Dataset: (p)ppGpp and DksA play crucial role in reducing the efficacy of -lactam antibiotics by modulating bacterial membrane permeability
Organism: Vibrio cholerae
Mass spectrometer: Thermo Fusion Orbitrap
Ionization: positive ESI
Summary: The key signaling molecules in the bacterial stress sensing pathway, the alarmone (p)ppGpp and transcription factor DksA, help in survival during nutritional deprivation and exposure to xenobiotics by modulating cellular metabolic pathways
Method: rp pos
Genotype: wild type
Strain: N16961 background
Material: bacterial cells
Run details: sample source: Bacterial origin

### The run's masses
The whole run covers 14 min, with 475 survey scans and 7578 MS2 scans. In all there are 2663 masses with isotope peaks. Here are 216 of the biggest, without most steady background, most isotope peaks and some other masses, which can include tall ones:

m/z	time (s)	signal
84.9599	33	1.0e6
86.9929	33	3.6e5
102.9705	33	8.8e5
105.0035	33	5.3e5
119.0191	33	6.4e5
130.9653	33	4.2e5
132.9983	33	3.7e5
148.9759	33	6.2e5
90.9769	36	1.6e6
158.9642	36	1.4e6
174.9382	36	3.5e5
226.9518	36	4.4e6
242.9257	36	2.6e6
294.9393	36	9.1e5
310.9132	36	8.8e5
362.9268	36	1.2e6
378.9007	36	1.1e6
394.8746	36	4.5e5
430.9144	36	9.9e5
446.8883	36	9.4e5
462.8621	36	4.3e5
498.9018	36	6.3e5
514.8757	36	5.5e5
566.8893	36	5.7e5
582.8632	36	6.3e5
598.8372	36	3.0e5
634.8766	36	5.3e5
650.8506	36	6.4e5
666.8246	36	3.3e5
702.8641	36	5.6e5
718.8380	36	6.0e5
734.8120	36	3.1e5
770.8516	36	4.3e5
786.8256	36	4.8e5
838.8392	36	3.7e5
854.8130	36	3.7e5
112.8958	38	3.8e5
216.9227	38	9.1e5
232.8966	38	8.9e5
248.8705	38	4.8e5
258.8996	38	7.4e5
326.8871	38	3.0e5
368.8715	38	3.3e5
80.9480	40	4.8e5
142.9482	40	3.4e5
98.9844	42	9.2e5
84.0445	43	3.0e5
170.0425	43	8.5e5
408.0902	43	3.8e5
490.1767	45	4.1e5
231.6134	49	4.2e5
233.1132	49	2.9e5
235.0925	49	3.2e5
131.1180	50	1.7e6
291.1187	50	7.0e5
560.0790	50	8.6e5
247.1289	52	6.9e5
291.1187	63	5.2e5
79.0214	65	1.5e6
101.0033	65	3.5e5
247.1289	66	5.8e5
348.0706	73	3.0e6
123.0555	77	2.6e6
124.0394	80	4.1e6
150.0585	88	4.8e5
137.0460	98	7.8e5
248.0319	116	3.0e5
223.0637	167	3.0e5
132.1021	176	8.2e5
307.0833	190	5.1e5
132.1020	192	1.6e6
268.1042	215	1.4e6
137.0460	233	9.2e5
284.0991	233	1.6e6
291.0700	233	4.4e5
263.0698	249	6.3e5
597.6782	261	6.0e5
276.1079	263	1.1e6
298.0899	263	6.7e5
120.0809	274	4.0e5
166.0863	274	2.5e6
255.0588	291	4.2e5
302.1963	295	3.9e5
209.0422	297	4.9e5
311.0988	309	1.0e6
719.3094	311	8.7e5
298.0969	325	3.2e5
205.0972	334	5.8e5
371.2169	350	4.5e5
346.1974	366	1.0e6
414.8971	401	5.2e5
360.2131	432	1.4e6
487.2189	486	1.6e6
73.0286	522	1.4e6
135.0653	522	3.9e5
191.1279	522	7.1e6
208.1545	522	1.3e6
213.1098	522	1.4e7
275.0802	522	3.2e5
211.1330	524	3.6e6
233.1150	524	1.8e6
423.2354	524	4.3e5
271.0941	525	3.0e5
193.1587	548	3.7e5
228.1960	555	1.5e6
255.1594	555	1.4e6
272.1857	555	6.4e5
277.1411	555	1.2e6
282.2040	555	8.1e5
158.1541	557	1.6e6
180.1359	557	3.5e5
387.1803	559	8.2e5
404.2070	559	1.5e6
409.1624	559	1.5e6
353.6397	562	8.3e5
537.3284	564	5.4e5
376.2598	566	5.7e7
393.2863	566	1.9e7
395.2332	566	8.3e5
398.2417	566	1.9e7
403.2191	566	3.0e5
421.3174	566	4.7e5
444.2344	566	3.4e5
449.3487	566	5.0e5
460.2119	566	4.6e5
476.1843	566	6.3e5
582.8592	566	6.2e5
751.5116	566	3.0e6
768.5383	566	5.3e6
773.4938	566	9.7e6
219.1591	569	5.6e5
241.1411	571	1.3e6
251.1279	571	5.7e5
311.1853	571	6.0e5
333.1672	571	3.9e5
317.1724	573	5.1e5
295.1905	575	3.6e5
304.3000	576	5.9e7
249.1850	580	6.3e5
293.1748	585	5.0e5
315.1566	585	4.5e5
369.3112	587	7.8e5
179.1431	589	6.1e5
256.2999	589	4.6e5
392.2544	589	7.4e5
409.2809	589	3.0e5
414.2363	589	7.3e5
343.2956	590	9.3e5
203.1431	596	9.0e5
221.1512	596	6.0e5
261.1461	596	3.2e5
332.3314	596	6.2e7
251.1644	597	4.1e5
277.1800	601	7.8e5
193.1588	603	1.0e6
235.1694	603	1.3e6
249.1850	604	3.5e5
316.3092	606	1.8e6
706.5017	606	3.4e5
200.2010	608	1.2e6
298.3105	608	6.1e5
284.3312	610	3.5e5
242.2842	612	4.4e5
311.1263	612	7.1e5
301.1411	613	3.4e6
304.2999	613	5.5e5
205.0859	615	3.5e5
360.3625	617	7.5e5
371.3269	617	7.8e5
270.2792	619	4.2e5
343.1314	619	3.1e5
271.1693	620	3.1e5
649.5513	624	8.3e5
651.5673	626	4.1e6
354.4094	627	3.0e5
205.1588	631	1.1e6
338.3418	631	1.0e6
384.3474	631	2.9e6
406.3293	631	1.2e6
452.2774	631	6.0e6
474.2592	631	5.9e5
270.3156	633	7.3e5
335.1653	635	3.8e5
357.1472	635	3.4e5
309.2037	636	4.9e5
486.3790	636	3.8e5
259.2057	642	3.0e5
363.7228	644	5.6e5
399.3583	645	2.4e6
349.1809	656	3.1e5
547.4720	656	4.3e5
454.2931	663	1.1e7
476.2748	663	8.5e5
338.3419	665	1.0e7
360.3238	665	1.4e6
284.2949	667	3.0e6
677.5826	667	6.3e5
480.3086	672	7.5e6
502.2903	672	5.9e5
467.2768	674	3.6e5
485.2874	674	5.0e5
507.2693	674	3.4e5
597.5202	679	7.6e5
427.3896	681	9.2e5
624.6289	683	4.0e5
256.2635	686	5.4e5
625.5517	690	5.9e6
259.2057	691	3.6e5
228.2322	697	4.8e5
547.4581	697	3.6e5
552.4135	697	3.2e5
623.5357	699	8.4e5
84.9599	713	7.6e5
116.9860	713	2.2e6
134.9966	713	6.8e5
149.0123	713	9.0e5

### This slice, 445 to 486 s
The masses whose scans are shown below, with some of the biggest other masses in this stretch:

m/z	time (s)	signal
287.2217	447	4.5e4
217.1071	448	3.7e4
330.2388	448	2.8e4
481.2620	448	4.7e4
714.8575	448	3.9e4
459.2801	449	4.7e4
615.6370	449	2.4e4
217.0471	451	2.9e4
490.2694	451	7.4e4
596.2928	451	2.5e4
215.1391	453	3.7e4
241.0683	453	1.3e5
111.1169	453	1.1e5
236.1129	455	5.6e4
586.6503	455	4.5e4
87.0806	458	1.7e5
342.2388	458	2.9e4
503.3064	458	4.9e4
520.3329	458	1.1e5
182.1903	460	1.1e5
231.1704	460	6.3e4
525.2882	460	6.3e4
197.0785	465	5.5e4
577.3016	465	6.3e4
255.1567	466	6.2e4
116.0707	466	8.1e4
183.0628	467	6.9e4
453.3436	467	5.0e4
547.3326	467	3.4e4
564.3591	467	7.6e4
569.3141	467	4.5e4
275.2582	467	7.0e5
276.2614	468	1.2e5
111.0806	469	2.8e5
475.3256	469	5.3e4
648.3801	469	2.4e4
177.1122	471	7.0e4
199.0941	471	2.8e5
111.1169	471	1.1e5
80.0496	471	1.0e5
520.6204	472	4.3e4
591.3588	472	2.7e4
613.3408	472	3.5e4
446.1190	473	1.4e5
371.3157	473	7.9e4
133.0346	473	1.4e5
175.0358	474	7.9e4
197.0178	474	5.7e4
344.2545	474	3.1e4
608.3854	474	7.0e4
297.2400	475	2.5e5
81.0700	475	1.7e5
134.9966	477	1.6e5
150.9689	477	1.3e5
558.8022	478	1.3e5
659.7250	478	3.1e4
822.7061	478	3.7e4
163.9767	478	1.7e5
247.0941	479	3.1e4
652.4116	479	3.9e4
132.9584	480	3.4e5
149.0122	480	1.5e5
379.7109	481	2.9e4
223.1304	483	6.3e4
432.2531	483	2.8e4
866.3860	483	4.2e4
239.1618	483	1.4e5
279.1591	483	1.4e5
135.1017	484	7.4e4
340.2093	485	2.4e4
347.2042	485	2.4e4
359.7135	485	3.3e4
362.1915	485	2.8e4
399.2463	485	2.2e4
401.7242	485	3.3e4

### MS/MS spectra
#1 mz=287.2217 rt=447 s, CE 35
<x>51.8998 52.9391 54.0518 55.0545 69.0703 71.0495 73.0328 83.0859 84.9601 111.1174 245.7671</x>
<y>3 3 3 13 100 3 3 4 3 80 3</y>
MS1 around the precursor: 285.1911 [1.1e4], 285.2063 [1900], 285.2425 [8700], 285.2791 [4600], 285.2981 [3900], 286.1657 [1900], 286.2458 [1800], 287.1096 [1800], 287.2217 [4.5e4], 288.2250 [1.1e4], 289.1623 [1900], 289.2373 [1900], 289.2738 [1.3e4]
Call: C16H30O4, seen as [M+H]+. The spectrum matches 2,2,4-Trimethyl-1,3-pentadienol diisobutyrate, CC(C)C(=O)OCC(C)(C)C(OC(=O)C(C)C)C(C)C (MSI level 2).
Peak assignments:
- 111.1174 C8H15+ (loss of C8H16O4)
- 83.0859 C6H11+
- 71.0495 C4H7O+ (piece *C(=O)C(C)C)
- 69.0703 C5H9+
- 55.0545 C4H7+

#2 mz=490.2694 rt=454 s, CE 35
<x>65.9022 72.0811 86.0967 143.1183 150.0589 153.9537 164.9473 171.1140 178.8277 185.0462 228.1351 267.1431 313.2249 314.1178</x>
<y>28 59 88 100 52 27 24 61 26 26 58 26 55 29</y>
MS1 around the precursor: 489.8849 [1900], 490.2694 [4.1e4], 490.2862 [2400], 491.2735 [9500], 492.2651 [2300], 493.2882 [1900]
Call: C21H40N5O6S+; most likely C21H39N5O6S as [M+H]+. No structure assigned. (p = 0.94).
Peak assignments:
- 314.1178 C13H20N3O4S+ (loss of C8H20N2O2)
- 313.2249 C15H29N4O3+ (loss of C6H11NO3S)
- 267.1431 C15H23O2S+
- 228.1351 C10H18N3O3+
- 171.1140 C8H15N2O2+
- 150.0589 C5H12NO2S+
- 143.1183 C7H15N2O+
- 86.0967 C5H12N+
- 72.0811 C4H10N+

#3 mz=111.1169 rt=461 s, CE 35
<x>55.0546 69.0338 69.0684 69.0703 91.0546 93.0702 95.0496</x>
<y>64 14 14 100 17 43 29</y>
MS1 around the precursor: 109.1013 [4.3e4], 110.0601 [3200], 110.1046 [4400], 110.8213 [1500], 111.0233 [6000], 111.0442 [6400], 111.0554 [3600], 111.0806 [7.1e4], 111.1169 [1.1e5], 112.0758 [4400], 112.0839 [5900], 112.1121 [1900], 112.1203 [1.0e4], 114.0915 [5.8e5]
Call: Composition C8H15+; not identified further. (p = 0.97).
Peak assignments:
- 69.0703 C5H9+ (loss of C3H6)
- 55.0546 C4H7+ (loss of C4H8)

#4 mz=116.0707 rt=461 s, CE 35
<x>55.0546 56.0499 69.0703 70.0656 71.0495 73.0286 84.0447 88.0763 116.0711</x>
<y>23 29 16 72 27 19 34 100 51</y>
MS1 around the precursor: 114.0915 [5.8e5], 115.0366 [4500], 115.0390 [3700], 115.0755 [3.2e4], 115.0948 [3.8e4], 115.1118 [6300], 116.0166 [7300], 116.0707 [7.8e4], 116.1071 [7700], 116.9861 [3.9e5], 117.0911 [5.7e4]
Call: Composition C5H10NO2+; not identified further. (p = 0.99).
Peak assignments:
- 116.0711 C5H10NO2+ precursor
- 88.0763 C4H10NO+ (loss of CO)
- 84.0447 C4H6NO+ (loss of CH4O)
- 73.0286 C3H5O2+ (loss of C2H5N)
- 71.0495 C4H7O+ (loss of CH3NO)
- 70.0656 C4H8N+ (loss of CH2O2)
- 56.0499 C3H6N+ (loss of C2H4O2)
- 55.0546 C4H7+ (loss of CH3NO2)

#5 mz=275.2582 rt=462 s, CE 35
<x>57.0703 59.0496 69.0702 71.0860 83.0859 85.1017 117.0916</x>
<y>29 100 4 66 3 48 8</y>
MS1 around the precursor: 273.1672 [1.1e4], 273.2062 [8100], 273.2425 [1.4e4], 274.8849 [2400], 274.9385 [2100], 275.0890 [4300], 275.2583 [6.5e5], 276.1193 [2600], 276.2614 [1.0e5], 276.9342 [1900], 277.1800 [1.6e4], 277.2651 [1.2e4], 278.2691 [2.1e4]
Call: C16H35O3+; most likely C16H34O3 as [M+H]+. No structure assigned. (p = 0.99).
Peak assignments:
- 117.0916 C6H13O2+ (loss of C10H22O)
- 85.1017 C6H13+ (loss of C10H22O3)
- 71.0860 C5H11+
- 69.0702 C5H9+
- 59.0496 C3H7O+
- 57.0703 C4H9+
Possible structures for C16H34O3 [M+H]+ (probability):
- 1-(1-decoxypropan-2-yloxy)propan-2-ol, CCCCCCCCCCOCC(C)OCC(C)O (11%)
- CC(C)CCCC(C)CCOCC(C)OCC(C)O (in silico) (8%)
- something else (81%)

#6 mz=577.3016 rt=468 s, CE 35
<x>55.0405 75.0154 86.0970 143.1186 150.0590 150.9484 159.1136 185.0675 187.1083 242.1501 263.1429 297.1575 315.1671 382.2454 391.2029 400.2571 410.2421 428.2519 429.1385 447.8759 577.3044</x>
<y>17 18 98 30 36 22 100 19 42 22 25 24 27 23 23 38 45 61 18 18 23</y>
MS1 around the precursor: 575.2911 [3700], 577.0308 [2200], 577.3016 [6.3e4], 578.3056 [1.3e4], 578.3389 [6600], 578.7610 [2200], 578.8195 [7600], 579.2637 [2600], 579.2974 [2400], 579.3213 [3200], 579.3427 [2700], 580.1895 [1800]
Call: C24H45N6O8S+; most likely C24H44N6O8S as [M+H]+. No structure assigned. (p = 0.97). Class: Carboxylic acids and derivatives.
Peak assignments:
- 577.3044 C24H45N6O8S+ precursor
- 428.2519 C19H34N5O6+ (loss of C5H11NO2S)
- 410.2421 C19H32N5O5+ (loss of C5H13NO3S)
- 400.2571 C18H34N5O5+ (loss of C6H11NO3S)
- 391.2029 C16H31N4O5S+ (loss of C8H14N2O3)
- 315.1671 C13H23N4O5+
- 297.1575 C13H21N4O4+
- 242.1501 C9H18N6O2+•
- 187.1083 C8H15N2O3+
- 159.1136 C7H15N2O2+
- 150.0590 C5H12NO2S+
- 143.1186 C7H15N2O+
- 86.0970 C5H12N+

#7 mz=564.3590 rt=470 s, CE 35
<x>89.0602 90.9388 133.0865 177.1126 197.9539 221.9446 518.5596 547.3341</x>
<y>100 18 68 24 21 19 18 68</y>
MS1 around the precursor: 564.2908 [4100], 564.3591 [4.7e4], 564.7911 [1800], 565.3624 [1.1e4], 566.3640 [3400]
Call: C24H50O13, seen as [M+NH4]+; assigned to dodecaethylene glycol, OCCOCCOCCOCCOCCOCCOCCOCCOCCOCCOCCOCCO. (p = 0.92). Class: Organooxygen compounds.
Peak assignments:
- 547.3341 C24H51O13+ (loss of NH3)
- 177.1126 C8H17O4+ (piece *CCOCCOCCOCCO)
- 133.0865 C6H13O3+ (piece *CCOCCOCCO)
- 89.0602 C4H9O2+ (piece *CCOCCO)
Possible structures for C24H50O13 [M+NH4]+ (probability):
- dodecaethylene glycol, OCCOCCOCCOCCOCCOCCOCCOCCOCCOCCOCCOCCO (92%)
- something else (8%)

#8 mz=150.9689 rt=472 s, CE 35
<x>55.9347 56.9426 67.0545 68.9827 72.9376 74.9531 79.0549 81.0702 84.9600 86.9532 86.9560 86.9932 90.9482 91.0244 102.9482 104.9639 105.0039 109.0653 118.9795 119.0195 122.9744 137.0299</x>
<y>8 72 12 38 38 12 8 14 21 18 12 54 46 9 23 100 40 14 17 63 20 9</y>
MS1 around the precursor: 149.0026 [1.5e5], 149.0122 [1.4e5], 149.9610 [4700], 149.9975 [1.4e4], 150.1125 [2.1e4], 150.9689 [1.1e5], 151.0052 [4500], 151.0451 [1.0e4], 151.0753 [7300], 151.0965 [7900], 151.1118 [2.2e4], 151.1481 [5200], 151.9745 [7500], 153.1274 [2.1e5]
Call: Reads as iron adduct ion (FeC2H7O4+). (p = 0.97)

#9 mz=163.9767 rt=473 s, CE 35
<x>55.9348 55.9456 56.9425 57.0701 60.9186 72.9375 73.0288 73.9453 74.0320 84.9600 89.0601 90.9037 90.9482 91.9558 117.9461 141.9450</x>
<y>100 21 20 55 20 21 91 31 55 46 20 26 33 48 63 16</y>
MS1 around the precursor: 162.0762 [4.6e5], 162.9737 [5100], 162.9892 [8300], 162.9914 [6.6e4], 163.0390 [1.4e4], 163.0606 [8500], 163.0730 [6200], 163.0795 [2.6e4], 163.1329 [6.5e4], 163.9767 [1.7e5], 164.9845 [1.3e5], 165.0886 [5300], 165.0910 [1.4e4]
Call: Reads as iron adduct ion (FeC3H8O4+). (p = 0.85)

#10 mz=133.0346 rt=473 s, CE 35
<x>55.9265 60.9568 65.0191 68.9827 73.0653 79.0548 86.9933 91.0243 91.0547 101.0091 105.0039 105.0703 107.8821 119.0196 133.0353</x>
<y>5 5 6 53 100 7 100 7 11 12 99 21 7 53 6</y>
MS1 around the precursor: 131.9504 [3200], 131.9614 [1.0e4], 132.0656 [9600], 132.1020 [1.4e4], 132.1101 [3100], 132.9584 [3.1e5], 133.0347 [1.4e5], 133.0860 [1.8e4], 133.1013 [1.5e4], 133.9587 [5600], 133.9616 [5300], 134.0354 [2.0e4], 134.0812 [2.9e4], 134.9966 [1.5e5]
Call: Reads as magnesium adduct ion (MgC3H9O4+). (p = 0.97) The spectrum may be mixed.

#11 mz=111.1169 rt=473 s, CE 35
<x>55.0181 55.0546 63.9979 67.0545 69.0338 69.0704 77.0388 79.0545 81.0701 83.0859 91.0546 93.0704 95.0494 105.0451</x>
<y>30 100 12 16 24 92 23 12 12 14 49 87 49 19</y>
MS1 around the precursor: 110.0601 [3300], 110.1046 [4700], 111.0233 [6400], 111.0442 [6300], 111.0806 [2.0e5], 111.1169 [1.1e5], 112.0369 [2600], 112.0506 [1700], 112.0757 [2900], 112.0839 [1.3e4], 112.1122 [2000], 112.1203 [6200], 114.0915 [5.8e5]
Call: Composition C8H15+; not identified further. The spectrum may be mixed.

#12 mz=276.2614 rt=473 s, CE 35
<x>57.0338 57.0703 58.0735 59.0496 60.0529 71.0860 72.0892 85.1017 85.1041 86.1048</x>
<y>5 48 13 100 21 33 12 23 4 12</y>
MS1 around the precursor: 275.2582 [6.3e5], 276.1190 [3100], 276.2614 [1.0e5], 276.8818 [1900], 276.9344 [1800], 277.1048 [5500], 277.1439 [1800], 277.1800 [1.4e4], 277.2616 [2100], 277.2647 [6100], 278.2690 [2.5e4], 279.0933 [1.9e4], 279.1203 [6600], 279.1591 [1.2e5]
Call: C16H35O3+; most likely C16H34O3 as [M+H]+. No structure assigned. The selected precursor is its M+1 isotope peak. (p = 0.92)

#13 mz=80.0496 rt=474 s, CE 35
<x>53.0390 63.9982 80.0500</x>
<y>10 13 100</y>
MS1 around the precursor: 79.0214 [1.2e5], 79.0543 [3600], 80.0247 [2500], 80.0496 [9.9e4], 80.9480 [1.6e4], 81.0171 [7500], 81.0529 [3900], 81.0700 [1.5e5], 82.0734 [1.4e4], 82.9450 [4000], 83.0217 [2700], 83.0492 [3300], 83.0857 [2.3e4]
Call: Tentative composition C5H6N+.

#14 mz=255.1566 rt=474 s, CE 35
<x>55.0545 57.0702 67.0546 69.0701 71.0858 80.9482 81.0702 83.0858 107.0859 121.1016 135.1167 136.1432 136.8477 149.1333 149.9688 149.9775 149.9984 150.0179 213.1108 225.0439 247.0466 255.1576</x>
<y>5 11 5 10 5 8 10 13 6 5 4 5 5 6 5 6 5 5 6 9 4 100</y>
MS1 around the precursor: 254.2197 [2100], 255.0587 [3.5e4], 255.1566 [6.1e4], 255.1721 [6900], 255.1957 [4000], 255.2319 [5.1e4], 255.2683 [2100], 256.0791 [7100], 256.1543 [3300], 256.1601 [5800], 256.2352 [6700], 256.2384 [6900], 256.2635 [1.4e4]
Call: Tentative composition C12H24NaO4+. This ion alone may not settle the call. (p = 0.90) The spectrum may be mixed.
Peak assignments:
- 255.1576 C12H24NaO4+ precursor
- 213.1108 C9H18NaO4+ (loss of C3H6)
- 149.1333 C11H17+
- 135.1167 C10H15+
- 121.1016 C9H13+
- 107.0859 C8H11+
- 83.0858 C6H11+ (loss of C6H13NaO4)
- 81.0702 C6H9+
- 71.0858 C5H11+ (loss of C7H13NaO4)
- 69.0701 C5H9+ (loss of C7H15NaO4)
- 67.0546 C5H7+
- 57.0702 C4H9+ (loss of C8H15NaO4)
- 55.0545 C4H7+

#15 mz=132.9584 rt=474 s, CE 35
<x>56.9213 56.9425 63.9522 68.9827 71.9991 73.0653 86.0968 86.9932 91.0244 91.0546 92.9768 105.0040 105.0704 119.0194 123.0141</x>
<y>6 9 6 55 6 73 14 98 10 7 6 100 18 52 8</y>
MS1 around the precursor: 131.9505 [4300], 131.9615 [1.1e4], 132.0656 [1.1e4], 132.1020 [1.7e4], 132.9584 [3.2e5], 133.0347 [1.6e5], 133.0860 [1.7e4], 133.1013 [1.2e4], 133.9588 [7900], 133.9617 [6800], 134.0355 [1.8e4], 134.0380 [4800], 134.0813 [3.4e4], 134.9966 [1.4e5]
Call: No formula scored well. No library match.

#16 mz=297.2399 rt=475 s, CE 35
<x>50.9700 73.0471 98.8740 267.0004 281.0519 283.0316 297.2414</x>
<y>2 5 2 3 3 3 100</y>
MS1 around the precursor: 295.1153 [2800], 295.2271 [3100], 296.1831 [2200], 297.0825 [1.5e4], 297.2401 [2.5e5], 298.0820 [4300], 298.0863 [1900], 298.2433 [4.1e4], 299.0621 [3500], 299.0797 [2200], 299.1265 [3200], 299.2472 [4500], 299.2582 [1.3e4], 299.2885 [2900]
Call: Composition C16H34NaO3+; not identified further. This ion alone may not settle the call.

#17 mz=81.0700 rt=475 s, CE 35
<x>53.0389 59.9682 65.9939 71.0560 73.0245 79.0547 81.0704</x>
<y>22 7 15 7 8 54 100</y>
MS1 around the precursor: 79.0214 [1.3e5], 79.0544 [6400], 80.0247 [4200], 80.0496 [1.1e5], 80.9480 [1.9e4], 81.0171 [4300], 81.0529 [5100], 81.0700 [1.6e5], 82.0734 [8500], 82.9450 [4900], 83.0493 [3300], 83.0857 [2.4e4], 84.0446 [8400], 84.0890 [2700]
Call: Composition C6H9+; not identified further. This scan alone may not settle the call.

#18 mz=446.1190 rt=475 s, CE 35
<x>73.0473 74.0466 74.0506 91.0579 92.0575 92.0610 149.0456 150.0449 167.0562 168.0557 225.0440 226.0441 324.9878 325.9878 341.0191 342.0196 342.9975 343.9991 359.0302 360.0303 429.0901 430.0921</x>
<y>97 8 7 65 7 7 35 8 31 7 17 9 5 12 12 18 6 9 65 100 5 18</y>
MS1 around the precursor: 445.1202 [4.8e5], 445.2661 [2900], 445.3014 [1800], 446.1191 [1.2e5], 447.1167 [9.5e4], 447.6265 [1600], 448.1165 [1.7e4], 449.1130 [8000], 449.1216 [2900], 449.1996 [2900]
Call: Likely siloxane background ion. (p = 0.95)

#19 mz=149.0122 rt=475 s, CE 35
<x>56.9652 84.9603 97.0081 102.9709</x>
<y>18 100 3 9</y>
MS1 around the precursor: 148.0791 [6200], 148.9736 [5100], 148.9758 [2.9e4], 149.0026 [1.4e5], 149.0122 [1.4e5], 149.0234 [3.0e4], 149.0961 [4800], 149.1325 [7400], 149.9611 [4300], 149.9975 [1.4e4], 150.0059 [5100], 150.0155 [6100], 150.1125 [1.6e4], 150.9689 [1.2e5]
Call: Reads as calcium adduct ion (CaC3H9O4+). (p = 0.96) The spectrum may be mixed.

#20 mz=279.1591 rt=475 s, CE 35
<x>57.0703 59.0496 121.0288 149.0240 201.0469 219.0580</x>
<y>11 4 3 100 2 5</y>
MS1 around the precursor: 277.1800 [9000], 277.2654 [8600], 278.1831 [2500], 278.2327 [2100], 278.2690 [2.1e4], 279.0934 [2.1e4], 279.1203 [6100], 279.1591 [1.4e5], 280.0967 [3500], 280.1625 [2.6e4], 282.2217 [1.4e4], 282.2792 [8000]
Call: [M+H]+ of C16H22O4; probably Dibutyl phthalate, CCCCOC(=O)c1ccccc1C(=O)OCCCC or a near isomer. (p = 0.82). Class: Benzene and substituted derivatives.
Peak assignments:
- 149.0240 C8H5O3+ (loss of C8H18O)
- 59.0496 C3H7O+
- 57.0703 C4H9+

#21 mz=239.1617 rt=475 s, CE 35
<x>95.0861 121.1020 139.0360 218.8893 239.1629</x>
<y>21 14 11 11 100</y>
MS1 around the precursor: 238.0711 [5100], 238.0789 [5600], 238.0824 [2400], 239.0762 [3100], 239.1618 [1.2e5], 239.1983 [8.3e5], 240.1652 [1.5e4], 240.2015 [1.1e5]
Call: Tentative composition C12H24NaO3+. (p = 0.51) The spectrum may be mixed.
Peak assignments:
- 239.1629 C12H24NaO3+ precursor
- 121.1020 C9H13+
- 95.0861 C7H11+
Possible structures for C12H24O3 [M+Na]+ (probability):
- 3-hydroxylauric acid, CCCCCCCCCC(O)CC(=O)O (41%)
- something else (59%)

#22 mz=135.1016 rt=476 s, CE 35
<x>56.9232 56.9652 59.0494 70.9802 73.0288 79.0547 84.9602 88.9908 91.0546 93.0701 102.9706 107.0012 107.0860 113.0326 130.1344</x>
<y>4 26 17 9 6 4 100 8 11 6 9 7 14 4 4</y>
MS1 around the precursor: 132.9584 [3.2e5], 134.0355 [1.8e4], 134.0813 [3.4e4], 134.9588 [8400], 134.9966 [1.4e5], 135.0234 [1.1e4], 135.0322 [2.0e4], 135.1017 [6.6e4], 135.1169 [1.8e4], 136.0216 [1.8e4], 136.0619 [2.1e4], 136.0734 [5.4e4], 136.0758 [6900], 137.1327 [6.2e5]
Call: Tentative composition C6H15O3+. Some main peaks are unassigned, so the spectrum may be mixed. The spectrum may be mixed.

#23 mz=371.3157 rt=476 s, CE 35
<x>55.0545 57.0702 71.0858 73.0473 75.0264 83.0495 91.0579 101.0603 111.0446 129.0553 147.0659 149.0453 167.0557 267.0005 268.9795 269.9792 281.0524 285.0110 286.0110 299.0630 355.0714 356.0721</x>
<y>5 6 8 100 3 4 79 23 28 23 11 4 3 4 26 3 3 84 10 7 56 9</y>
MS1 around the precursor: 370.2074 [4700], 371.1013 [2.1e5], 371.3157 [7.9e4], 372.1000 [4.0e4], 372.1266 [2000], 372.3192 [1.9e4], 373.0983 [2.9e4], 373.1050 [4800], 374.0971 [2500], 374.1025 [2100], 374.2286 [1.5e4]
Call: Composition C22H43O4+; not identified further. Some main peaks are unassigned, so the spectrum may be mixed. The spectrum may be mixed.

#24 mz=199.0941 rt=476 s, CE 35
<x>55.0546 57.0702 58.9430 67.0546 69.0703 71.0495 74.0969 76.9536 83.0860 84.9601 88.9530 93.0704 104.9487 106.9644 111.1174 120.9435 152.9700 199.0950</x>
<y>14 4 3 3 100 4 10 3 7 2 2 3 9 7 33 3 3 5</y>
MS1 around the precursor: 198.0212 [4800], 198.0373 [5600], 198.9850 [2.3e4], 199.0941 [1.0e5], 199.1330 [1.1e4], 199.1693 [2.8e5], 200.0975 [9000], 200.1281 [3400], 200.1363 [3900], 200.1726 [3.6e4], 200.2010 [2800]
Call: C8H16NaO4+; most likely C8H16O4 as [M+Na]+. No structure assigned. This ion alone may not settle the call. (p = 0.81) The spectrum may be mixed.
Peak assignments:
- 199.0950 C8H16NaO4+ precursor
- 83.0860 C6H11+ (loss of C2H5NaO4)
- 71.0495 C4H7O+ (loss of C4H9NaO3)
- 69.0703 C5H9+ (loss of C3H7NaO4)
- 55.0546 C4H7+ (loss of C4H9NaO4)

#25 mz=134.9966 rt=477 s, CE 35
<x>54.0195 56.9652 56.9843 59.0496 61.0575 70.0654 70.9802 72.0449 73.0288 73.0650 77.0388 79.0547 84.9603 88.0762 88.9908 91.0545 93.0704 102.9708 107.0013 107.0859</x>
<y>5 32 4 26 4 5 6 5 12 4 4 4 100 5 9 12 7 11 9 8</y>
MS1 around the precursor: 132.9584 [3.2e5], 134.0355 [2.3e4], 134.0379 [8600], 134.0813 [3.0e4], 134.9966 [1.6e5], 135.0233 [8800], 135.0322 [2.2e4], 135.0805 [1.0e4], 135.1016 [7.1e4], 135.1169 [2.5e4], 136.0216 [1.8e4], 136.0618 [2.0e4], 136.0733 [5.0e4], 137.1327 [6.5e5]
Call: Likely metal adduct ion. (p = 0.85)

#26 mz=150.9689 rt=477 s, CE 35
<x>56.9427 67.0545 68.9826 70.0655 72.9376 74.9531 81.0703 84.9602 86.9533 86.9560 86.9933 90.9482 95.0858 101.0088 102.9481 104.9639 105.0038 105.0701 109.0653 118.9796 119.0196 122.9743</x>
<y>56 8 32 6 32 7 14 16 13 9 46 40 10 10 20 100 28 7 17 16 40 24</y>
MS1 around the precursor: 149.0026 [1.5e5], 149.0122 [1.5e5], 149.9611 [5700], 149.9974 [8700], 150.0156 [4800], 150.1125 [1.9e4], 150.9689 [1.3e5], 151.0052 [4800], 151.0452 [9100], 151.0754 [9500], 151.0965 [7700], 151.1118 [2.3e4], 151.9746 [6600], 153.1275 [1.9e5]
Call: Reads as iron adduct ion (FeC2H7O4+). (p = 0.97)

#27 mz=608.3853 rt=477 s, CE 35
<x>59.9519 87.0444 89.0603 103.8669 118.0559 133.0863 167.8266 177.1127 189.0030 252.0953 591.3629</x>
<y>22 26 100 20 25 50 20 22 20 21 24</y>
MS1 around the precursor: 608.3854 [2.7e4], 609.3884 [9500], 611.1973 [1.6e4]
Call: [M+NH4]+ of C26H54O14, probably HO-PEG13-OH, OCCOCCOCCOCCOCCOCCOCCOCCOCCOCCOCCOCCOCCO. (p = 0.74).
Peak assignments:
- 591.3629 C26H55O14+ (loss of NH3)
- 189.0030 C6H5O7+
- 177.1127 C8H17O4+ (piece *CCOCCOCCOCCO)
- 133.0863 C6H13O3+ (piece *CCOCCOCCO)
- 89.0603 C4H9O2+ (piece *CCOCCO)
- 87.0444 C4H7O2+
Possible structures for C26H54O14 [M+NH4]+ (probability):
- HO-PEG13-OH, OCCOCCOCCOCCOCCOCCOCCOCCOCCOCCOCCOCCOCCO (74%)
- something else (26%)

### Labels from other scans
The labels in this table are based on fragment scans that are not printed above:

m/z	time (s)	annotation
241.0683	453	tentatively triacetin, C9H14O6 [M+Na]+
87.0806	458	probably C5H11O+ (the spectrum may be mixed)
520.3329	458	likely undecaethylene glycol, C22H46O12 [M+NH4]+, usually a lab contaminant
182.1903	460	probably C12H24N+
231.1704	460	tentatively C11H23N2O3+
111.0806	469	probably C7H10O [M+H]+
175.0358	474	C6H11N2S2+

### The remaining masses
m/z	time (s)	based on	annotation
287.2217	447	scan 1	putatively 2,2,4-Trimethyl-1,3-pentadienol diisobutyrate, C16H30O4 [M+H]+, usually a lab contaminant
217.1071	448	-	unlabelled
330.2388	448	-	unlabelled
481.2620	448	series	likely an ethoxylated polymer, in a series with steps of C2H4O
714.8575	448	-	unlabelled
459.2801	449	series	likely an ethoxylated polymer, in a series with steps of C2H4O
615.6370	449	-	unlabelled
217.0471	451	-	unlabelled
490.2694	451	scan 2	probably C21H39N5O6S [M+H]+
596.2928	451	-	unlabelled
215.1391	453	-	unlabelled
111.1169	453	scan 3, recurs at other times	C8H15+ (perhaps background, or a peak's tail)
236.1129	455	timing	probably [M+NH4]+ of the molecule that gives 241.0683 (tentatively triacetin)
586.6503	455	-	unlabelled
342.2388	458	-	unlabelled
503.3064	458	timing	probably [M+H]+ of the molecule that gives 520.3329 (likely undecaethylene glycol), usually a lab contaminant
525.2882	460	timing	probably [M+Na]+ of the molecule that gives 520.3329 (likely undecaethylene glycol), usually a lab contaminant
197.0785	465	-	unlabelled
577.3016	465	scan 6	probably C24H44N6O8S [M+H]+
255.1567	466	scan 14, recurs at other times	tentatively C12H24NaO4+ (the spectrum may be mixed) (perhaps background, or a peak's tail)
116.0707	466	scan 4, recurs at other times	C5H10NO2+ (perhaps background, or a peak's tail)
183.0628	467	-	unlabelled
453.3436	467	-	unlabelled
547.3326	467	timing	probably [M+H]+ of the molecule that gives 564.3591 (dodecaethylene glycol), usually a lab contaminant
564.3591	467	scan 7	dodecaethylene glycol, C24H50O13 [M+NH4]+, usually a lab contaminant
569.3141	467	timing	probably [M+Na]+ of the molecule that gives 564.3591 (dodecaethylene glycol), usually a lab contaminant
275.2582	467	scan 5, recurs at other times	probably C16H34O3 [M+H]+ (perhaps background, or a peak's tail)
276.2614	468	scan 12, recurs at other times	perhaps an isotope peak of C16H35O3+ (perhaps background, or a peak's tail)
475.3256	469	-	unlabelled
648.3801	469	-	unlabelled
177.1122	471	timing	probably [M+H]+ of the molecule that gives 199.0941 (C8H16O4)
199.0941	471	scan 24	probably C8H16O4 [M+Na]+ (the spectrum may be mixed)
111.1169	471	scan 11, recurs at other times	probably C8H15+ (the spectrum may be mixed) (perhaps background, or a peak's tail)
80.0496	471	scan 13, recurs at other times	tentatively C5H6N+ (perhaps background, or a peak's tail)
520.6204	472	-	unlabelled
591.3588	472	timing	probably [M+H]+ of the molecule that gives 608.3854 (likely HO-PEG13-OH), usually a lab contaminant
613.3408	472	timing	probably [M+Na]+ of the molecule that gives 608.3854 (likely HO-PEG13-OH), usually a lab contaminant
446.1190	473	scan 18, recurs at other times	probably a siloxane background ion (perhaps background, or a peak's tail)
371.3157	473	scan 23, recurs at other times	probably C22H43O4+ (the spectrum may be mixed) (perhaps background, or a peak's tail)
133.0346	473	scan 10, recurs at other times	probably a magnesium adduct ion (perhaps background, or a peak's tail)
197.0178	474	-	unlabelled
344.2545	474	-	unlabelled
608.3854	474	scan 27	likely HO-PEG13-OH, C26H54O14 [M+NH4]+, usually a lab contaminant
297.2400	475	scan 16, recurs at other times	probably C16H34NaO3+ (perhaps background, or a peak's tail)
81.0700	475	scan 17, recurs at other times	probably C6H9+ (perhaps background, or a peak's tail)
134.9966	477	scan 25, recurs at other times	probably a metal adduct ion (perhaps background, or a peak's tail)
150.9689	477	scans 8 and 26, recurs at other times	probably an iron adduct ion (perhaps background, or a peak's tail)
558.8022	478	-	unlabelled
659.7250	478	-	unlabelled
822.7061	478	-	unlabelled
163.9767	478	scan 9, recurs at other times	probably an iron adduct ion (perhaps background, or a peak's tail)
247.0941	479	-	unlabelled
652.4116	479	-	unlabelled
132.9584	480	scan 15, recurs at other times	unlabelled (perhaps background, or a peak's tail)
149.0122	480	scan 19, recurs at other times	probably a calcium adduct ion (perhaps background, or a peak's tail)
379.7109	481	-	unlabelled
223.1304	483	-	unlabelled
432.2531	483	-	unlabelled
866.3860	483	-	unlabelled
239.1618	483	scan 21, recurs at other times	tentatively C12H24NaO3+ (the spectrum may be mixed) (perhaps background, or a peak's tail)
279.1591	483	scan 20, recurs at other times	likely Dibutyl phthalate or an isomer, C16H22O4 [M+H]+, usually a lab contaminant (perhaps background, or a peak's tail)
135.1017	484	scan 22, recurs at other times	tentatively C6H15O3+ (the spectrum may be mixed) (perhaps background, or a peak's tail)
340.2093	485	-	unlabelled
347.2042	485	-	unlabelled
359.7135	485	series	likely an ethoxylated polymer, in a series with steps of C2H4O
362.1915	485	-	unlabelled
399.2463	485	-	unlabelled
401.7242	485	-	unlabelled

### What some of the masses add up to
- At 453 s, 2 masses probably come from one molecule, tentatively triacetin (C9H14O6): 241.0683 [M+Na]+ and 236.1129 [M+NH4]+.
- At 458 s, 3 masses probably come from one molecule, likely undecaethylene glycol (C22H46O12), usually a lab contaminant: 520.3329 [M+NH4]+, 503.3064 [M+H]+ and 525.2882 [M+Na]+.
- At 467 s, 3 masses probably come from one molecule, dodecaethylene glycol (C24H50O13), usually a lab contaminant: 564.3591 [M+NH4]+, 547.3326 [M+H]+ and 569.3141 [M+Na]+.
- At 471 s, 2 masses probably come from one molecule, C8H16O4: 199.0941 [M+Na]+ and 177.1122 [M+H]+.
- At 474 s, 3 masses probably come from one molecule, likely HO-PEG13-OH (C26H54O14), usually a lab contaminant: 608.3854 [M+NH4]+, 591.3588 [M+H]+ and 613.3408 [M+Na]+.